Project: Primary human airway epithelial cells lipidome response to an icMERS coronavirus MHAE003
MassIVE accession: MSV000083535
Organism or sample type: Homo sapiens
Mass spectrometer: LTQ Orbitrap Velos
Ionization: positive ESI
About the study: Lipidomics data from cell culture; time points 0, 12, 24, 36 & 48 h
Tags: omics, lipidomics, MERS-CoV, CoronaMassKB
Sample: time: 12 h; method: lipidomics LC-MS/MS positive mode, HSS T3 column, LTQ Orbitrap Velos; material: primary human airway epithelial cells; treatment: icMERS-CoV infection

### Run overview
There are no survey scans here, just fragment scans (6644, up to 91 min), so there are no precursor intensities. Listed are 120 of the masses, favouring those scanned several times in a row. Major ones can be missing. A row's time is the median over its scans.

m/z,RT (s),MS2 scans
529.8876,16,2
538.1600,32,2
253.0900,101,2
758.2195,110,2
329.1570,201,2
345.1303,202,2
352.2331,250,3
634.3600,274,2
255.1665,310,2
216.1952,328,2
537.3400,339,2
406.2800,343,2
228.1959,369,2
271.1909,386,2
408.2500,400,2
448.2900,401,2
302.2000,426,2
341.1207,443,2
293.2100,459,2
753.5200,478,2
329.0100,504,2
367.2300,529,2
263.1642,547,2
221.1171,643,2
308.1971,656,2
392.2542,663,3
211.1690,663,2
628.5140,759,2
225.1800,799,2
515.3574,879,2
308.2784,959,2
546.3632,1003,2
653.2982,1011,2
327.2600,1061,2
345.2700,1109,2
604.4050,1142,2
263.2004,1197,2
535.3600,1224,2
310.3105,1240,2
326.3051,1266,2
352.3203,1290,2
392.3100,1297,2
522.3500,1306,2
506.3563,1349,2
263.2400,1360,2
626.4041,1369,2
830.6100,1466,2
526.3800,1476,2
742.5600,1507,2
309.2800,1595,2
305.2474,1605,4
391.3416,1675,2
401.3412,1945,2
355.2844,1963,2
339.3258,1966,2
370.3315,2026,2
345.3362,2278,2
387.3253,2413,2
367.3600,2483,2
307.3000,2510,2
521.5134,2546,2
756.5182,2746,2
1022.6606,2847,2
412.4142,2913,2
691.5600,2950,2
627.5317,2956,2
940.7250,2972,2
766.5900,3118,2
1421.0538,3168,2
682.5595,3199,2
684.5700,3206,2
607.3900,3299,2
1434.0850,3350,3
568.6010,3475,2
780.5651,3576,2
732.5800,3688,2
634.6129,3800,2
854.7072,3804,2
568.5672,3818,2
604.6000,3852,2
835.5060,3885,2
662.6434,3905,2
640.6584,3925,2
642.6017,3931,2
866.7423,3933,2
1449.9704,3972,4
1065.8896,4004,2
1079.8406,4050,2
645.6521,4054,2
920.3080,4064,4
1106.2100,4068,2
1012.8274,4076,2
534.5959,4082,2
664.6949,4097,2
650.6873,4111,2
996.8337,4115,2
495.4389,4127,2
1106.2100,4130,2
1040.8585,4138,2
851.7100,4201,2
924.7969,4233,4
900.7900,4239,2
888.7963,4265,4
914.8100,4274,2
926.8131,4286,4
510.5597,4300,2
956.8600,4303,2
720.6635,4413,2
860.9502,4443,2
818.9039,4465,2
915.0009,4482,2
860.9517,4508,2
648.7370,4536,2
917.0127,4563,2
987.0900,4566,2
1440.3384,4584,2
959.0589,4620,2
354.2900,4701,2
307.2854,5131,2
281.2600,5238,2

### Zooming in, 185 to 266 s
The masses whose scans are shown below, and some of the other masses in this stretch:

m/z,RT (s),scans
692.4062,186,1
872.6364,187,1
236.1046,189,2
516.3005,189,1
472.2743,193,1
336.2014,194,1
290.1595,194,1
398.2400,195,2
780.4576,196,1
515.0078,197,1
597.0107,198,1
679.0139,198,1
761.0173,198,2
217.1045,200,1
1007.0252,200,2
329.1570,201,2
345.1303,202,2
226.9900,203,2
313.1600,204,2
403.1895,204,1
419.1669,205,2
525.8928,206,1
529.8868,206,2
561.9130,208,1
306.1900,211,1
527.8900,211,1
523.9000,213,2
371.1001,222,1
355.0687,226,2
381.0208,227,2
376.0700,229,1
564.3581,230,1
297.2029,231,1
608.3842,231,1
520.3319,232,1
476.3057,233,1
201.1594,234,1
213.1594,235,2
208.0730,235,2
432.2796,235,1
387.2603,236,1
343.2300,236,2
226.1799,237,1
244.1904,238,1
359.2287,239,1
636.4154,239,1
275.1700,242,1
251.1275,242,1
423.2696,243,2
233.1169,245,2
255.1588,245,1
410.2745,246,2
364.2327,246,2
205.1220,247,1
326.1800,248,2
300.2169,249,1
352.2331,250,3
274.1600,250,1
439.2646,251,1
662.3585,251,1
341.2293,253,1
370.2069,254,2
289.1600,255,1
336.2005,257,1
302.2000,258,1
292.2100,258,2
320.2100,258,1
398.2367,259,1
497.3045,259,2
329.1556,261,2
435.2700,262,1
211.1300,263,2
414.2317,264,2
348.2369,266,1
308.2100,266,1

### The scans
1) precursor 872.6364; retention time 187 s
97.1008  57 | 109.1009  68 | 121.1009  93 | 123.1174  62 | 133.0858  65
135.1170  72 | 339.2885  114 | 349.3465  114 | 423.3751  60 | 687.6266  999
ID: phosphatidylserine; PS 42:2; C48H90NO10P; [M+H]+.
Peak formulas, by exact mass: 97.1008 C7H13+; 109.1009 C8H13+; 121.1009 C9H13+; 123.1174 C9H15+; 135.1170 C10H15+; 339.2885 C21H39O3+; 349.3465 C24H45O+; 687.6266 C45H83O4+

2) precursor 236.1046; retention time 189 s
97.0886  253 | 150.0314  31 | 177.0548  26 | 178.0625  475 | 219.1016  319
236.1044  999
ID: Ranked ion formulas (unconfirmed): C14H15NNaO+, score 0.10. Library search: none.

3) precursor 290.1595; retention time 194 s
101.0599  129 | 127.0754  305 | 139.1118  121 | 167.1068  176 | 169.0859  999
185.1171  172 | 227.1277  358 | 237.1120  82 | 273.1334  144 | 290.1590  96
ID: Ion formula C13H24NO6+; adduct and structure open.
Peak formulas, by exact mass: 101.0599 C5H9O2+; 127.0754 C7H11O2+; 139.1118 C9H15O+; 167.1068 C10H15O2+; 169.0859 C9H13O3+; 185.1171 C10H17O3+; 227.1277 C12H19O4+ loss of CH5NO2; 237.1120 C13H17O4+ loss of 2 H2O + NH3; 273.1334 C13H21O6+ loss of NH3; 290.1590 C13H24NO6+ precursor

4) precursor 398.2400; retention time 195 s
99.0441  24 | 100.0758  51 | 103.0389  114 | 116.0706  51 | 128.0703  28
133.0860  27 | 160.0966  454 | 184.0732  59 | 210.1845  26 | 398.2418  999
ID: Small ions: 116.0706 C5H10NO2+, 103.0389 C4H7O3+. No formula scored well. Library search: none.

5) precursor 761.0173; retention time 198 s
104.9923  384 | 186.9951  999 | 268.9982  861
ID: Probably not a sample metabolite as such: salt cluster ion, C18H27O18Na10+.

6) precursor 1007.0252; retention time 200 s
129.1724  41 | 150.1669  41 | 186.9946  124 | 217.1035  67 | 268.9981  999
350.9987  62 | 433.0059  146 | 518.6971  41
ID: Probably not a sample metabolite as such: salt cluster ion, C24H36O24Na13+.

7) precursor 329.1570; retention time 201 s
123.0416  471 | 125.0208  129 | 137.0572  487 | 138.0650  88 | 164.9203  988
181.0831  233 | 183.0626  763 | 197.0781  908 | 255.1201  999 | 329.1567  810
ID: C14H26NaO7+; most likely C14H26O7 as [M+Na]+. No structure assigned. This scan alone may not settle the call.
Peak formulas, by exact mass: 123.0416 C5H8NaO2+; 125.0208 C4H6NaO3+; 137.0572 C6H10NaO2+; 181.0831 C8H14NaO3+; 183.0626 C7H12NaO4+; 197.0781 C8H14NaO4+; 255.1201 C11H20NaO5+ loss of C3H6O2; 329.1567 C14H26NaO7+ precursor

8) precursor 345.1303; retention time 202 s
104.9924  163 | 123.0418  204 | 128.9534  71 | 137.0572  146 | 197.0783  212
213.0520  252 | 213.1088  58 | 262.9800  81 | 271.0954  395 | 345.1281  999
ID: Comes out with scan 7, and the two masses fit one molecule, C14H26O7, as [M+Na]+ there and [M+K]+ here. From this scan alone: No formula scored well. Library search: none.

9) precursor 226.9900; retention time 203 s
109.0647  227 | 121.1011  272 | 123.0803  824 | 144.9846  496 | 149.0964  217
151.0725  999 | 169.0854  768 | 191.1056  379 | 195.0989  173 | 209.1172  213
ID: No formula scored well. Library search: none.

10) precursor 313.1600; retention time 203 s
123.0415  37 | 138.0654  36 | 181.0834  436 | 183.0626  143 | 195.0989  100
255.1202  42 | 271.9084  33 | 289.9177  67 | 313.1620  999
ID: C14H26NaO6+; most likely C14H26O6 as [M+Na]+. No structure assigned.
Peak formulas, by exact mass: 123.0415 C5H8NaO2+; 181.0834 C8H14NaO3+; 183.0626 C7H12NaO4+; 195.0989 C9H16NaO3+; 255.1202 C11H20NaO5+ loss of C3H6O; 313.1620 C14H26NaO6+ precursor

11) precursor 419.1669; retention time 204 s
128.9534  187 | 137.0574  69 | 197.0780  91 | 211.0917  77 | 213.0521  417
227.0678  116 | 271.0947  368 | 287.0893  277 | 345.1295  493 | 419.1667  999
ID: No formula scored well. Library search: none.

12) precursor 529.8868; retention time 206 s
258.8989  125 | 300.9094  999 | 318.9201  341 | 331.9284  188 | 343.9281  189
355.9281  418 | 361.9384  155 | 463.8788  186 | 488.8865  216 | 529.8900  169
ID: Reads as inorganic or metal-containing ion.

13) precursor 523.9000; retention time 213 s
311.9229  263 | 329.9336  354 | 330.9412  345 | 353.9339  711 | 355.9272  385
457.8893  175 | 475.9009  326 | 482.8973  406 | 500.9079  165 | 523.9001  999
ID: Reads as inorganic or metal-containing ion.

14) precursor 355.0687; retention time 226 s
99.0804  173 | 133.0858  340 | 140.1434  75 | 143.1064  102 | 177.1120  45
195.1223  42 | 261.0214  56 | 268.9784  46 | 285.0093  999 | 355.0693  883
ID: Reads as siloxane background ion.

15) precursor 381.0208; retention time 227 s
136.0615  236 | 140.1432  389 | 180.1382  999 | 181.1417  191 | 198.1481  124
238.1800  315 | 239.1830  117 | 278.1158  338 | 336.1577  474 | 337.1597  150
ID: Small ions: 140.1432 C9H18N+. No formula scored well. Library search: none.

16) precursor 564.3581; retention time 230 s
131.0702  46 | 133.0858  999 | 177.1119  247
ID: Best structure, with high confidence: dodecaethylene glycol, OCCOCCOCCOCCOCCOCCOCCOCCOCCOCCOCCOCCO (C24H50O13, [M+NH4]+). Class: Organooxygen compounds.
Possible structures for C24H50O13 [M+NH4]+ (probability): 0.92 dodecaethylene glycol, OCCOCCOCCOCCOCCOCCOCCOCCOCCOCCOCCOCCO; 0.08 none of these
Peak formulas, by exact mass: 131.0702 C6H11O3+; 133.0858 C6H13O3+ from *CCOCCOCCO; 177.1119 C8H17O4+ from *CCOCCOCCOCCO

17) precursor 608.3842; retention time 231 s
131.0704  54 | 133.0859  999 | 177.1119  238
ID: Best structure, with high confidence: HO-PEG13-OH, OCCOCCOCCOCCOCCOCCOCCOCCOCCOCCOCCOCCOCCO (C26H54O14, [M+NH4]+). Class: Organooxygen compounds.
Possible structures for C26H54O14 [M+NH4]+ (probability): 0.93 HO-PEG13-OH, OCCOCCOCCOCCOCCOCCOCCOCCOCCOCCOCCOCCOCCO; 0.07 none of these
Peak formulas, by exact mass: 131.0704 C6H11O3+; 133.0859 C6H13O3+ from *CCOCCOCCO; 177.1119 C8H17O4+ from *CCOCCOCCOCCO

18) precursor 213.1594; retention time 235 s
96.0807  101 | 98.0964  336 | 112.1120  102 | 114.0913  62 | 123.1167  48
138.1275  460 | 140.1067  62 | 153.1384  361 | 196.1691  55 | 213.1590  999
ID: Best ion formula, uncertain: C11H21N2O2+.
Peak formulas, by exact mass: 96.0807 C6H10N+; 98.0964 C6H12N+; 112.1120 C7H14N+; 114.0913 C6H12NO+ loss of C5H9NO; 123.1167 C9H15+ loss of C2H6N2O2; 138.1275 C9H16N+ loss of C2H5NO2; 140.1067 C8H14NO+ loss of C3H7NO; 153.1384 C9H17N2+ loss of C2H4O2; 213.1590 C11H21N2O2+ precursor

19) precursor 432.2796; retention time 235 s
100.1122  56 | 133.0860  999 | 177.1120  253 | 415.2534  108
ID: Best structure, with high confidence: Nonaethylene glycol, OCCOCCOCCOCCOCCOCCOCCOCCOCCO (C18H38O10, [M+NH4]+). Class: Organooxygen compounds.
Possible structures for C18H38O10 [M+NH4]+ (probability): 0.92 Nonaethylene glycol, OCCOCCOCCOCCOCCOCCOCCOCCOCCO; 0.08 none of these
Peak formulas, by exact mass: 133.0860 C6H13O3+ from *CCOCCOCCO; 177.1120 C8H17O4+ from *CCOCCOCCOCCO; 415.2534 C18H39O10+ loss of NH3

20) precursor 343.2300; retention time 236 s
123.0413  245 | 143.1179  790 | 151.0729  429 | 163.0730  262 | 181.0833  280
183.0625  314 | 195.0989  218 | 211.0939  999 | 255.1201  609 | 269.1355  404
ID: No formula scored well. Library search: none.

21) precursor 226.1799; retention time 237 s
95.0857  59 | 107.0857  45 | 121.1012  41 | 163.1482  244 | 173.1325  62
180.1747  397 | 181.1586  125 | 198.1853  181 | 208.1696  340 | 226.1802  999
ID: Ion formula C13H24NO2+; adduct and structure open.
Peak formulas, by exact mass: 95.0857 C7H11+; 107.0857 C8H11+; 121.1012 C9H13+; 163.1482 C12H19+ loss of CH5NO2; 173.1325 C13H17+ loss of 2 H2O + NH3; 180.1747 C12H22N+ loss of CH2O2; 181.1586 C12H21O+ loss of CH3NO; 198.1853 C12H24NO+ loss of CO; 208.1696 C13H22NO+ loss of H2O; 226.1802 C13H24NO2+ precursor

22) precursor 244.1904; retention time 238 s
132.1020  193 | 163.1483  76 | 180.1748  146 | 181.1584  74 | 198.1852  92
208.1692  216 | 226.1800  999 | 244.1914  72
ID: C13H26NO3+; most likely C13H25NO3 as [M+H]+. No structure assigned.
Possible structures for C13H25NO3 [M+H]+ (probability): 0.08 13-amino-13-oxotridecanoic acid, NC(=O)CCCCCCCCCCCC(=O)O (in silico); 0.05 N-Undecanoylglycine, CCCCCCCCCCC(=O)NCC(=O)O; 0.04 NCCCC(=O)CCCCCCCCC(=O)O (in silico); 0.83 none of these
Peak formulas, by exact mass: 132.1020 C6H14NO2+; 163.1483 C12H19+; 180.1748 C12H22N+ loss of CH2O2 + H2O; 181.1584 C12H21O+ loss of CH5NO2; 198.1852 C12H24NO+ loss of CH2O2; 208.1692 C13H22NO+ loss of 2 H2O; 226.1800 C13H24NO2+ loss of H2O; 244.1914 C13H26NO3+ precursor

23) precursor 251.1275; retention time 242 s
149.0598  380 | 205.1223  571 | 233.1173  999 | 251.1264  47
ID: C14H19O4+; most likely C14H18O4 as [M+H]+. No structure assigned.
Possible structures for C14H18O4 [M+H]+ (probability): 0.22 5-(4-ethoxyphenyl)-3-methyl-5-oxopentanoic acid, CCOc1ccc(C(=O)CC(C)CC(=O)O)cc1; 0.17 6-(4-ethoxyphenyl)-6-oxohexanoic acid, CCOc1ccc(C(=O)CCCCC(=O)O)cc1; 0.61 none of these
Peak formulas, by exact mass: 149.0598 C9H9O2+; 205.1223 C13H17O2+ loss of CH2O2; 233.1173 C14H17O3+ loss of H2O; 251.1264 C14H19O4+ precursor

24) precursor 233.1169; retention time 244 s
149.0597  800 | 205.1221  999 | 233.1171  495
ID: Elutes with scan 23, and the two masses fit one molecule, C14H18O4, as [M+H]+ there and [M+H-H2O]+ here. That would make the ion C14H17O3+.
Peak formulas, by exact mass: 149.0597 C9H9O2+ loss of C5H8O; 205.1221 C13H17O2+ loss of CO; 233.1171 C14H17O3+ precursor

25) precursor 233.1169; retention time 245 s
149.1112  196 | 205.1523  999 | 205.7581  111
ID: Elutes with scan 23, and the two masses fit one molecule, C14H18O4, as [M+H]+ there and [M+H-H2O]+ here. That would make the ion C14H17O3+.

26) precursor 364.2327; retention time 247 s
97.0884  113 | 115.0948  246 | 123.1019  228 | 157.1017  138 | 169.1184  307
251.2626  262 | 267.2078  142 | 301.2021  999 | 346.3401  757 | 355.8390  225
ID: Best ion formula, uncertain: C17H34NO7+. This scan alone may not settle the call. Some main peaks are unassigned, so the spectrum may be mixed.

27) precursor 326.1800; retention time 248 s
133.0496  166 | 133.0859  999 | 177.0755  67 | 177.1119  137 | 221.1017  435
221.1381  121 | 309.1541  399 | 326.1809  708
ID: [M+NH4]+ of C13H24O8; best candidate, uncertain: 1,3,6,9,12,15,18-heptaoxacycloicosan-2-one, O=C1OCCOCCOCCOCCOCCOCCO1.
Possible structures for C13H24O8 [M+NH4]+ (probability): 0.70 1,3,6,9,12,15,18-heptaoxacycloicosan-2-one, O=C1OCCOCCOCCOCCOCCOCCO1; 0.05 1,4,7,10,13,16-hexaoxacyclooctadecane-2-carboxylic acid, O=C(O)C1COCCOCCOCCOCCOCCO1; 0.25 none of these
Peak formulas, by exact mass: 133.0496 C5H9O4+; 133.0859 C6H13O3+; 177.0755 C7H13O5+; 177.1119 C8H17O4+; 221.1017 C9H17O6+; 221.1381 C10H21O5+; 309.1541 C13H25O8+ loss of NH3; 326.1809 C13H28NO8+ precursor

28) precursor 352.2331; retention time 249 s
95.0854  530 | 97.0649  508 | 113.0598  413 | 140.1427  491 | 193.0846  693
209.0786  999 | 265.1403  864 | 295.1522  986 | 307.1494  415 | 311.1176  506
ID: Best ion formula, uncertain: C16H34NO7+. This scan alone may not settle the call. Some main peaks are unassigned, so the spectrum may be mixed.

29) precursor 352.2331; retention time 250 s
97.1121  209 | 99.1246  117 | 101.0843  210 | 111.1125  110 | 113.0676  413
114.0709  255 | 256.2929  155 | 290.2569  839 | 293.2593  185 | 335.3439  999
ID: Best ion formula, uncertain: C16H34NO7+. This scan alone may not settle the call. Some main peaks are unassigned, so the spectrum may be mixed.

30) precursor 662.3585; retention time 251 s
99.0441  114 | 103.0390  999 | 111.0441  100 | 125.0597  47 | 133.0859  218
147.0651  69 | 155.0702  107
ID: C28H56NO16+; most likely C28H52O16 as [M+NH4]+. No structure assigned.
Possible structures for C28H52O16 [M+NH4]+ (probability): 0.10 O=C(O)CCCCC(=O)OCCOCCOCCOCCOCCOCCOCCOCCOCCOCCOCC(=O)O; 0.90 none of these
Peak formulas, by exact mass: 99.0441 C5H7O2+; 103.0390 C4H7O3+; 111.0441 C6H7O2+; 125.0597 C7H9O2+; 133.0859 C6H13O3+; 147.0651 C6H11O4+; 155.0702 C8H11O3+

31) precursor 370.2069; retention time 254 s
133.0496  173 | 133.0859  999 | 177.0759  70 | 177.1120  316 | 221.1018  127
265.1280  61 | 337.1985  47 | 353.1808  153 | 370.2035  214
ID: Mass differences fit NH3 to 353.1808. Ranked ion formulas (unconfirmed): C15H32NO9+, score 0.77. The first would be C15H28O9 as [M+NH4]+. If C15H32NO9+: peaks explained: 353.1808 C15H29O9+, 265.1280 C11H21O7+, 221.1018 C9H17O6+, 177.1120 C8H17O4+, 177.0759 C7H13O5+, 133.0859 C6H13O3+, 133.0496 C5H9O4+. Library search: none.

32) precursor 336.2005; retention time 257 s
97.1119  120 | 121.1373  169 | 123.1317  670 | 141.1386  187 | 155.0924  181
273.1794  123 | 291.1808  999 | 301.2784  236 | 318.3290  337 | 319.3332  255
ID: Mass differences fit CH3NO to 291.1808. Small ions: 155.0924 C6H11N4O+, 141.1386 C8H17N2+. No formula scored well. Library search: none.

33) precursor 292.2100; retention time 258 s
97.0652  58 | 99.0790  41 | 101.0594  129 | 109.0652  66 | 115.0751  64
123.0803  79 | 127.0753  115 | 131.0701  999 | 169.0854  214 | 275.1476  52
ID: Ranked ion formulas (unconfirmed): C14H30NO5+, score 0.29. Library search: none.

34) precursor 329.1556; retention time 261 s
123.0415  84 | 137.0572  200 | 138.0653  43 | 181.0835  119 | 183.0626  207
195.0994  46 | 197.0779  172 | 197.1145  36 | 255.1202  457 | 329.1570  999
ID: Small ions: 138.0653 C6H8N3O+. Ranked ion formulas (unconfirmed): C14H26NaO7+, score 0.10. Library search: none.

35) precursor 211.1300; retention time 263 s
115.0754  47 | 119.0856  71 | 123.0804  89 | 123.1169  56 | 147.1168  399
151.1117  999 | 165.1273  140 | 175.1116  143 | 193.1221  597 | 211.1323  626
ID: Ion formula C12H19O3+; adduct and structure open.
Peak formulas, by exact mass: 115.0754 C6H11O2+ loss of C6H8O; 119.0856 C9H11+ loss of C3H8O3; 123.0804 C8H11O+ loss of C4H8O2; 123.1169 C9H15+ loss of C3H4O3; 147.1168 C11H15+ loss of CH2O2 + H2O; 151.1117 C10H15O+ loss of C2H4O2; 165.1273 C11H17O+ loss of CH2O2; 175.1116 C12H15O+ loss of 2 H2O; 193.1221 C12H17O2+ loss of H2O; 211.1323 C12H19O3+ precursor

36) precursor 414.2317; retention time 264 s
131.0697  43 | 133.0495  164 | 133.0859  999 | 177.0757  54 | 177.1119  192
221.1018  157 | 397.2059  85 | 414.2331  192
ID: Ranked ion formulas (unconfirmed): C17H36NO10+, score 0.89. The first would be C17H32O10 as [M+NH4]+. If C17H36NO10+: assigned ions: 397.2059 C17H33O10+, 221.1018 C9H17O6+, 177.1119 C8H17O4+, 177.0757 C7H13O5+, 133.0859 C6H13O3+, 133.0495 C5H9O4+, 131.0697 C6H11O3+. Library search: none.

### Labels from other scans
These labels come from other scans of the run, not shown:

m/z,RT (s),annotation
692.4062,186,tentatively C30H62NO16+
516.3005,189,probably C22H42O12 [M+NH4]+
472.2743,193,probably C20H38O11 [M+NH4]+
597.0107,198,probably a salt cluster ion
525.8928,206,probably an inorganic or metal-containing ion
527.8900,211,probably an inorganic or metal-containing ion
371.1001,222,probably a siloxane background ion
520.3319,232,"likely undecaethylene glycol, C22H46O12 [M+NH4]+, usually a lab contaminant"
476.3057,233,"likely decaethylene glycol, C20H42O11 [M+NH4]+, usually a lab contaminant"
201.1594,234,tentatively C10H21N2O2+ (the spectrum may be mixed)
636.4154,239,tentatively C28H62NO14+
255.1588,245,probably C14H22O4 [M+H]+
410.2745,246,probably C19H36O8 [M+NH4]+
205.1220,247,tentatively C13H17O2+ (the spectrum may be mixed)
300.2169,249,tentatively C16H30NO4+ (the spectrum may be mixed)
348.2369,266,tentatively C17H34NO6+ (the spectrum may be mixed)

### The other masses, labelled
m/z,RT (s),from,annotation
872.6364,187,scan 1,"PS 42:2, C48H90NO10P [M+H]+"
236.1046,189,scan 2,unlabelled
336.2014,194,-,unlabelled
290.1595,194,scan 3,C13H24NO6+
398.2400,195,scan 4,unlabelled
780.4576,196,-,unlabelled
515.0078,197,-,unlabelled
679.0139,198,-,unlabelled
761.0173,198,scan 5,probably a salt cluster ion
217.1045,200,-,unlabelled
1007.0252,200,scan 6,probably a salt cluster ion
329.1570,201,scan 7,probably C14H26O7 [M+Na]+
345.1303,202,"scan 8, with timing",probably [M+K]+ of the molecule that gives 329.1570 (C14H26O7)
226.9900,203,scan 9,unlabelled
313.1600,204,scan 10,probably C14H26O6 [M+Na]+
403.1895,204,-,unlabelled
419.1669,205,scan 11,unlabelled
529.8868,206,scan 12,probably an inorganic or metal-containing ion
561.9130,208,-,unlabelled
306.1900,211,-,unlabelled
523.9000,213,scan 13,probably an inorganic or metal-containing ion
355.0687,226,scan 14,probably a siloxane background ion
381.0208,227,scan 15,unlabelled
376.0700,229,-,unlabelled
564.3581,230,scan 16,"dodecaethylene glycol, C24H50O13 [M+NH4]+, usually a lab contaminant"
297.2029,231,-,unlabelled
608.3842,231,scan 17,"HO-PEG13-OH, C26H54O14 [M+NH4]+, usually a lab contaminant"
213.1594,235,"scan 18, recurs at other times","tentatively C11H21N2O2+ (perhaps background, or a peak's tail)"
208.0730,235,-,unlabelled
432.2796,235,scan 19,"Nonaethylene glycol, C18H38O10 [M+NH4]+, usually a lab contaminant"
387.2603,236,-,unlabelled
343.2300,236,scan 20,unlabelled
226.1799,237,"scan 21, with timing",probably [M+H-H2O]+ of the molecule that gives 244.1904 (C13H25NO3)
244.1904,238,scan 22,probably C13H25NO3 [M+H]+
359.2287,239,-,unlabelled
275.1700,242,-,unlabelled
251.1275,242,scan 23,probably C14H18O4 [M+H]+
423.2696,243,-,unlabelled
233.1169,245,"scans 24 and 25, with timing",probably [M+H-H2O]+ of the molecule that gives 251.1275 (C14H18O4)
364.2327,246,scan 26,tentatively C17H34NO7+ (the spectrum may be mixed)
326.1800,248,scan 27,"tentatively 1,3,6,9,12,15,18-heptaoxacycloicosan-2-one, C13H24O8 [M+NH4]+, usually a lab contaminant"
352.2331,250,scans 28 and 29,tentatively C16H34NO7+ (the spectrum may be mixed)
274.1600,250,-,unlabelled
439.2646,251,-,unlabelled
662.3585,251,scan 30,probably C28H52O16 [M+NH4]+
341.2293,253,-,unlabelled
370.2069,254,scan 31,unlabelled
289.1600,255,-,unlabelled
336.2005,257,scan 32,unlabelled
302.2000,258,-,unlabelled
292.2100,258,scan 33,unlabelled
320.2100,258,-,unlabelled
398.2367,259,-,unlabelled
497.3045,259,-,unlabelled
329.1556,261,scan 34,unlabelled
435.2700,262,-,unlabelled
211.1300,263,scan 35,C12H19O3+
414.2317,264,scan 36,unlabelled
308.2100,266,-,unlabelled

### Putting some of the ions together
- At 201 s, 2 masses probably come from one molecule, C14H26O7: 329.1570 [M+Na]+ and 345.1303 [M+K]+.
- At 238 s, 2 masses probably come from one molecule, C13H25NO3: 244.1904 [M+H]+ and 226.1799 [M+H-H2O]+.
- At 242 s, 2 masses probably come from one molecule, C14H18O4: 251.1275 [M+H]+ and 233.1169 [M+H-H2O]+.